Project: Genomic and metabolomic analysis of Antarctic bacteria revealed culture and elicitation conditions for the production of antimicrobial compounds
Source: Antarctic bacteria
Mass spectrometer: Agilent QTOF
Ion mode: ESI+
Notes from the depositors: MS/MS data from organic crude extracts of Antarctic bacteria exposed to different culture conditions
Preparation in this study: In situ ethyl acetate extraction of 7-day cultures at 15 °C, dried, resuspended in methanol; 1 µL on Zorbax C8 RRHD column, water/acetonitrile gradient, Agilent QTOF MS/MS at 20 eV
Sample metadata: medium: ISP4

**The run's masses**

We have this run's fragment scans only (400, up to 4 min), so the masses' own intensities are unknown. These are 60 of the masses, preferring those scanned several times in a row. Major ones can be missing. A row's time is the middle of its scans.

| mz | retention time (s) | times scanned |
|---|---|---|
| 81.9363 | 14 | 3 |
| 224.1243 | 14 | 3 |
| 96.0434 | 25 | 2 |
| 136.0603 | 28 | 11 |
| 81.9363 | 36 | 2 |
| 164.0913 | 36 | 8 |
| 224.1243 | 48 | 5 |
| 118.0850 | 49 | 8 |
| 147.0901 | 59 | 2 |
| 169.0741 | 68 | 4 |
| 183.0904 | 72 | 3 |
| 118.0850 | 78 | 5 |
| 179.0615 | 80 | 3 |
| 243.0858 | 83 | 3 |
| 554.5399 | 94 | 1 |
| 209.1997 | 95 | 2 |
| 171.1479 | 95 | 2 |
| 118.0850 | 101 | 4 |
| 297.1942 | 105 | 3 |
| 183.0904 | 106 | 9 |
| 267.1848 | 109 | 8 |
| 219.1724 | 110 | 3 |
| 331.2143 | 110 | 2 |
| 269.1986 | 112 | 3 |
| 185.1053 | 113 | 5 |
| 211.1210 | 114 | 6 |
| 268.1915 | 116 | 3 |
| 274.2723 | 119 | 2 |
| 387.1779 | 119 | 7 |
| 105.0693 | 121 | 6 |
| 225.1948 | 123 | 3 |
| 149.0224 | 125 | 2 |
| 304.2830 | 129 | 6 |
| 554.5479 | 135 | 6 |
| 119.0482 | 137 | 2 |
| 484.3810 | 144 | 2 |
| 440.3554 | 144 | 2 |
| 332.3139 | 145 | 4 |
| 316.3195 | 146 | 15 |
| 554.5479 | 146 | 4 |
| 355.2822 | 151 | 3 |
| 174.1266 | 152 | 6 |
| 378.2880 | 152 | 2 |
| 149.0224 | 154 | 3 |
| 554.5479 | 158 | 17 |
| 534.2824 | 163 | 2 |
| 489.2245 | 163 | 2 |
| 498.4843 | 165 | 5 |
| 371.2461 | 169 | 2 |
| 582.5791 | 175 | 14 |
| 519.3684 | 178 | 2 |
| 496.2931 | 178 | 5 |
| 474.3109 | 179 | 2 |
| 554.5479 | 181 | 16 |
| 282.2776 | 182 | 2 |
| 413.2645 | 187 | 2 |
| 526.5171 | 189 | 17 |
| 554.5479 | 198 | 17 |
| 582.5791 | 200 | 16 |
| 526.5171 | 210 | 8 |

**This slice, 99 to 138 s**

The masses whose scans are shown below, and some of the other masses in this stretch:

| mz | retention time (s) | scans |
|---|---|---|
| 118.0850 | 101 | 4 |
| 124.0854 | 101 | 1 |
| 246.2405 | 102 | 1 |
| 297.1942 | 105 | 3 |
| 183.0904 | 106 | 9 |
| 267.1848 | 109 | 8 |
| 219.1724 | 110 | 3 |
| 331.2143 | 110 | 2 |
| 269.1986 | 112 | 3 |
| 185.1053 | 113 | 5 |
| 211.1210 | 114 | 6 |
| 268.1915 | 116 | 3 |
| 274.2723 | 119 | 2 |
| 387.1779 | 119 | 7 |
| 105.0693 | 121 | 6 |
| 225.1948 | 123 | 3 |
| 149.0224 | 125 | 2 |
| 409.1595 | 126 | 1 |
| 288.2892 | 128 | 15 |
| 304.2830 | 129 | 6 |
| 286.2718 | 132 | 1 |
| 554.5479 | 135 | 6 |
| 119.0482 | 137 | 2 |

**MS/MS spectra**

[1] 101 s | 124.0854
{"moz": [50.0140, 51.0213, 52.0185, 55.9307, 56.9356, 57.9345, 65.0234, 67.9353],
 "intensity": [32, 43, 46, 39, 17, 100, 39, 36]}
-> Reads as inorganic or metal-containing ion. A better scan would help confirm this.

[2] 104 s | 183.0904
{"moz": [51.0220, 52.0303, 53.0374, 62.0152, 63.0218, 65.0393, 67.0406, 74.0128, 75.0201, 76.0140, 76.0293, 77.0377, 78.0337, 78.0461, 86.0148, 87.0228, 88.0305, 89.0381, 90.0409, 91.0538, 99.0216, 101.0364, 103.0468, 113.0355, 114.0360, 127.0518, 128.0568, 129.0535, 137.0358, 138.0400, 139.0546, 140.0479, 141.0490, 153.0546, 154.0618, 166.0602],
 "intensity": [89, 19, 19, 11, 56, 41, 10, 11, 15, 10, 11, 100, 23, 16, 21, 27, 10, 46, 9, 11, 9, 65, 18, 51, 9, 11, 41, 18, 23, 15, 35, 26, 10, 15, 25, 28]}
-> C12H11N2+; most likely C12H10N2 as [M+H]+. No structure assigned.
Ranked candidates for C12H10N2 [M+H]+:
- 5,10-dihydrophenazine, c1ccc2c(c1)Nc1ccccc1N2: 0.07
- 9H-carbazol-3-amine, Nc1ccc2[nH]c3ccccc3c2c1: 0.05
- none of these: 0.88
Peak assignments:
- 51.0220: C4H3+
- 53.0374: C4H5+
- 63.0218: C5H3+
- 65.0393: C5H5+
- 77.0377: C6H5+
- 78.0337: C5H4N+
- 89.0381: C7H5+
- 91.0538: C7H7+
- 139.0546: C11H7+
- 140.0479: C10H6N+

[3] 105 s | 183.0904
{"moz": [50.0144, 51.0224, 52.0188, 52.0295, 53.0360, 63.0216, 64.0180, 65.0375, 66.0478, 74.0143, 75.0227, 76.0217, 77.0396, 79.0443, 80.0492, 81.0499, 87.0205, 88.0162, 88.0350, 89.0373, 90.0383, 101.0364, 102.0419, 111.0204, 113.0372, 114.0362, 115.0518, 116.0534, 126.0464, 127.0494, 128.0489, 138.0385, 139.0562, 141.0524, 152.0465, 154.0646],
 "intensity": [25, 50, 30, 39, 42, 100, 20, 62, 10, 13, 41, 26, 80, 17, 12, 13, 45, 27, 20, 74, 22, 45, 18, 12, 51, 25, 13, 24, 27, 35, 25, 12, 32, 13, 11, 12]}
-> C12H11N2+; most likely C12H10N2 as [M+H]+. No structure assigned.
Ranked candidates for C12H10N2 [M+H]+:
- 5,10-dihydrophenazine, c1ccc2c(c1)Nc1ccccc1N2: 0.07
- 9H-carbazol-3-amine, Nc1ccc2[nH]c3ccccc3c2c1: 0.05
- none of these: 0.88
Peak assignments:
- 51.0224: C4H3+
- 52.0188: C3H2N+
- 63.0216: C5H3+
- 64.0180: C4H2N+
- 65.0375: C5H5+
- 77.0396: C6H5+
- 80.0492: C5H6N+
- 89.0373: C7H5+
- 113.0372: C9H5+
- 128.0489: C9H6N+
- 154.0646: C11H8N+

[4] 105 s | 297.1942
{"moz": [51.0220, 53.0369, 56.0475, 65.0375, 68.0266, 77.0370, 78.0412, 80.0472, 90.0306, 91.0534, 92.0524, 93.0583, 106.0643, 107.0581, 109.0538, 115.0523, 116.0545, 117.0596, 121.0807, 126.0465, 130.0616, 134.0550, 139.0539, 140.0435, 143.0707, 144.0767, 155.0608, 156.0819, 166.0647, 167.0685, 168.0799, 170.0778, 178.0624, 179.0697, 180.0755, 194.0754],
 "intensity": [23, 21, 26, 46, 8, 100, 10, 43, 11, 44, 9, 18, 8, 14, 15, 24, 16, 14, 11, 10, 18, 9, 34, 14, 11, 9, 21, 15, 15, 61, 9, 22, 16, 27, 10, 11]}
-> C19H25N2O+; most likely C19H24N2O as [M+H]+. No structure assigned.
Peak assignments:
- 51.0220: C4H3+
- 53.0369: C4H5+
- 65.0375: C5H5+
- 77.0370: C6H5+
- 91.0534: C7H7+
- 106.0643: C7H8N+
- 115.0523: C9H7+
- 139.0539: C11H7+
- 155.0608: C10H7N2+
- 156.0819: C11H10N+
- 166.0647: C12H8N+
- 168.0799: C12H10N+

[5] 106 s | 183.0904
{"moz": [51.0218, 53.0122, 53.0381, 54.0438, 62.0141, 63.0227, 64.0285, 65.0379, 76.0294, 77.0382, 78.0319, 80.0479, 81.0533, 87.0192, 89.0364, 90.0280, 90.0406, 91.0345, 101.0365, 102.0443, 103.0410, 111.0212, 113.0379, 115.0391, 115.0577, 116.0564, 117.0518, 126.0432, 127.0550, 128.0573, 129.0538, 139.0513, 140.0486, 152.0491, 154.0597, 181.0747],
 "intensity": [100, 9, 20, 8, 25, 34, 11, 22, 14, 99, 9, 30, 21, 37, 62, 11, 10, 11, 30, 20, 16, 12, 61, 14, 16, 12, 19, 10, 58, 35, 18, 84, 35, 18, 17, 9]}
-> C12H11N2+; most likely C12H10N2 as [M+H]+. No structure assigned.
Peak assignments:
- 51.0218: C4H3+
- 53.0122: C2HN2+
- 53.0381: C4H5+
- 63.0227: C5H3+
- 65.0379: C5H5+
- 77.0382: C6H5+
- 80.0479: C5H6N+
- 113.0379: C9H5+
- 127.0550: C10H7+
- 140.0486: C10H6N+
- 152.0491: C11H6N+

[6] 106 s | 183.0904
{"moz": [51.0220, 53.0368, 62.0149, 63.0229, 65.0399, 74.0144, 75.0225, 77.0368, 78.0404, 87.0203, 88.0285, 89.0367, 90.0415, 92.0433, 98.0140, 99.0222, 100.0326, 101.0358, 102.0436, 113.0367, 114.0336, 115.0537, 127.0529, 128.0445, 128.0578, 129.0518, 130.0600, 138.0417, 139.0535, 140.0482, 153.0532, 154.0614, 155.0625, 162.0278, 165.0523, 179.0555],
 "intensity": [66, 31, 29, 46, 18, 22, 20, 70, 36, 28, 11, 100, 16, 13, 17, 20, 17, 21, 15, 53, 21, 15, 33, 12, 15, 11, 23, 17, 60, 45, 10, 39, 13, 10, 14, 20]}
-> The ion is C12H11N2+.
Peak assignments:
- 51.0220: C4H3+
- 53.0368: C4H5+
- 63.0229: C5H3+
- 65.0399: C5H5+
- 77.0368: C6H5+
- 89.0367: C7H5+
- 113.0367: C9H5+
- 115.0537: C9H7+
- 127.0529: C10H7+
- 139.0535: C11H7+
- 140.0482: C10H6N+

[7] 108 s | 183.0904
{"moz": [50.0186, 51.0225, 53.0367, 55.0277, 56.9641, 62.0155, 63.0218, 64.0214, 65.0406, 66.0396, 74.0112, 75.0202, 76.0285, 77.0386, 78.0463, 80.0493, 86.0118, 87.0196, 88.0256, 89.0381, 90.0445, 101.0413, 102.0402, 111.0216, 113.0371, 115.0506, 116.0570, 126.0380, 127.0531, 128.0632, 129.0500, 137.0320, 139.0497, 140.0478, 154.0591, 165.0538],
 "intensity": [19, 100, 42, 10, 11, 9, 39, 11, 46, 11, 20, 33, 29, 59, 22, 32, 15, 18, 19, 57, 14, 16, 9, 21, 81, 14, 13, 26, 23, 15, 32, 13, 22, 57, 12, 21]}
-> C12H11N2+; most likely C12H10N2 as [M+H]+. No structure assigned.
Ranked candidates for C12H10N2 [M+H]+:
- 5,10-dihydrophenazine, c1ccc2c(c1)Nc1ccccc1N2: 0.07
- 9H-carbazol-3-amine, Nc1ccc2[nH]c3ccccc3c2c1: 0.05
- none of these: 0.88
Peak assignments:
- 51.0225: C4H3+
- 55.0277: C2H3N2+
- 63.0218: C5H3+
- 77.0386: C6H5+
- 80.0493: C5H6N+
- 89.0381: C7H5+
- 113.0371: C9H5+
- 127.0531: C10H7+
- 140.0478: C10H6N+

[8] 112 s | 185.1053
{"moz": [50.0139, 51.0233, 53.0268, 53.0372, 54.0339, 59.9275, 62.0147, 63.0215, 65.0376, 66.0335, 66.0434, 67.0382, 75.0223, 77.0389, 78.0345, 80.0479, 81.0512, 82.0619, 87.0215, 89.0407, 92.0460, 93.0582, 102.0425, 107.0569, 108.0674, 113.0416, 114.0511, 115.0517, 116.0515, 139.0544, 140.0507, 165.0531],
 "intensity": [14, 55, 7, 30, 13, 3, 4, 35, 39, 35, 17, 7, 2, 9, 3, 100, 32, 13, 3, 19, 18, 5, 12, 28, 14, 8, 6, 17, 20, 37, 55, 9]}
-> C12H13N2+; most likely C12H12N2 as [M+H]+. No structure assigned.
Peak assignments:
- 51.0233: C4H3+
- 53.0372: C4H5+
- 54.0339: C3H4N+
- 63.0215: C5H3+
- 65.0376: C5H5+
- 66.0335: C4H4N+
- 77.0389: C6H5+
- 80.0479: C5H6N+
- 139.0544: C11H7+

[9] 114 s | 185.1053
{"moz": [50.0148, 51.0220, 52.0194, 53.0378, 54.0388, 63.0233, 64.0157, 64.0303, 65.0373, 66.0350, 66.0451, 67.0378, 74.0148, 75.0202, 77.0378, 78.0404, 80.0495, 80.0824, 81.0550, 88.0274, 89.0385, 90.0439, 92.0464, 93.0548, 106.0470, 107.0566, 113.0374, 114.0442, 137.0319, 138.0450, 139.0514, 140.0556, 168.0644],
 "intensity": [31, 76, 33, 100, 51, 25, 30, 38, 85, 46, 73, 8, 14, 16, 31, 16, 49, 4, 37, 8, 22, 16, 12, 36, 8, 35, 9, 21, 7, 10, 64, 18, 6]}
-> C12H13N2+; most likely C12H12N2 as [M+H]+. No structure assigned.
Peak assignments:
- 51.0220: C4H3+
- 52.0194: C3H2N+
- 53.0378: C4H5+
- 63.0233: C5H3+
- 65.0373: C5H5+
- 66.0350: C4H4N+
- 77.0378: C6H5+
- 80.0495: C5H6N+
- 89.0385: C7H5+
- 113.0374: C9H5+

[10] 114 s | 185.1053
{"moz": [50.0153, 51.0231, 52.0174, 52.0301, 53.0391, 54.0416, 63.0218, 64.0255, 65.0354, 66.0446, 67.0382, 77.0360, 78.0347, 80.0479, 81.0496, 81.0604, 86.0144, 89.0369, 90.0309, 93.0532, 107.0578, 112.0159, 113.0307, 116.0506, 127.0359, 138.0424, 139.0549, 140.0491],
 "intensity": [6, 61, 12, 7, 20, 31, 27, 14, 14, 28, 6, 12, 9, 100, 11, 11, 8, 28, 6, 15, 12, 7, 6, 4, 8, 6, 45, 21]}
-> C12H13N2+; most likely C12H12N2 as [M+H]+. No structure assigned.
Peak assignments:
- 51.0231: C4H3+
- 52.0174: C3H2N+
- 53.0391: C4H5+
- 63.0218: C5H3+
- 78.0347: C5H4N+
- 80.0479: C5H6N+
- 89.0369: C7H5+
- 116.0506: C8H6N+
- 139.0549: C11H7+
- 140.0491: C10H6N+

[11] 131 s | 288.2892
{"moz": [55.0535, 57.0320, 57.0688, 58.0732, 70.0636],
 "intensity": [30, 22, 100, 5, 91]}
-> The ion is C17H38NO2+. Class: Fatty Acyls.
Peak assignments:
- 55.0535: C4H7+
- 57.0320: C3H5O+
- 57.0688: C4H9+

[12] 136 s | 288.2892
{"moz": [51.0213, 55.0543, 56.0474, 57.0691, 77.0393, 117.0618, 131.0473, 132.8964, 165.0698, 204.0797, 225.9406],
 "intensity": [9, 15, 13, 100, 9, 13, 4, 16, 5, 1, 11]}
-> The ion is C17H38NO2+.
Peak assignments:
- 51.0213: C4H3+
- 55.0543: C4H7+
- 57.0691: C4H9+

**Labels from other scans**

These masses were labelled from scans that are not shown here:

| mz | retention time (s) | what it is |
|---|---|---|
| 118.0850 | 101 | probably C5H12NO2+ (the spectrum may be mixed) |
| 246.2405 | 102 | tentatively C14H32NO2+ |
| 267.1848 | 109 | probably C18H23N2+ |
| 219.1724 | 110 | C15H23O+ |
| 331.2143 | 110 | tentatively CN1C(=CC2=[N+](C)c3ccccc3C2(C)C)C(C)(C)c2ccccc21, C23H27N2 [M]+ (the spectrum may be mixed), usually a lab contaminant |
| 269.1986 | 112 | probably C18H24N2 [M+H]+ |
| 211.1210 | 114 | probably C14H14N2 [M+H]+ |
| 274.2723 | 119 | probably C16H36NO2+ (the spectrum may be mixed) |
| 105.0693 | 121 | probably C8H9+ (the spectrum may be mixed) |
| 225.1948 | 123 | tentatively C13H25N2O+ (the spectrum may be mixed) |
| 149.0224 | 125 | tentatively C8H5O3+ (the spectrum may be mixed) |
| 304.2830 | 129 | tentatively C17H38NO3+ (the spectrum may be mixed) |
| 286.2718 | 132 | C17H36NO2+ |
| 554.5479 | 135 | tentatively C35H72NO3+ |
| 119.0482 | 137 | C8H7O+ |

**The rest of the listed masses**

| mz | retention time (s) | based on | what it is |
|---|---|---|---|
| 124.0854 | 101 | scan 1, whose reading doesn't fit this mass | no label |
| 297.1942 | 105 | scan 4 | probably C19H24N2O [M+H]+ |
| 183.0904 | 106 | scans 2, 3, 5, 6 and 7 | probably C12H10N2 [M+H]+ |
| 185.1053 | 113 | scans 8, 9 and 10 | probably C12H12N2 [M+H]+ |
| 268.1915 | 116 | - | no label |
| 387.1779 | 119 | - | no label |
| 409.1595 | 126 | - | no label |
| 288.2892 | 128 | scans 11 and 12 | C17H38NO2+ |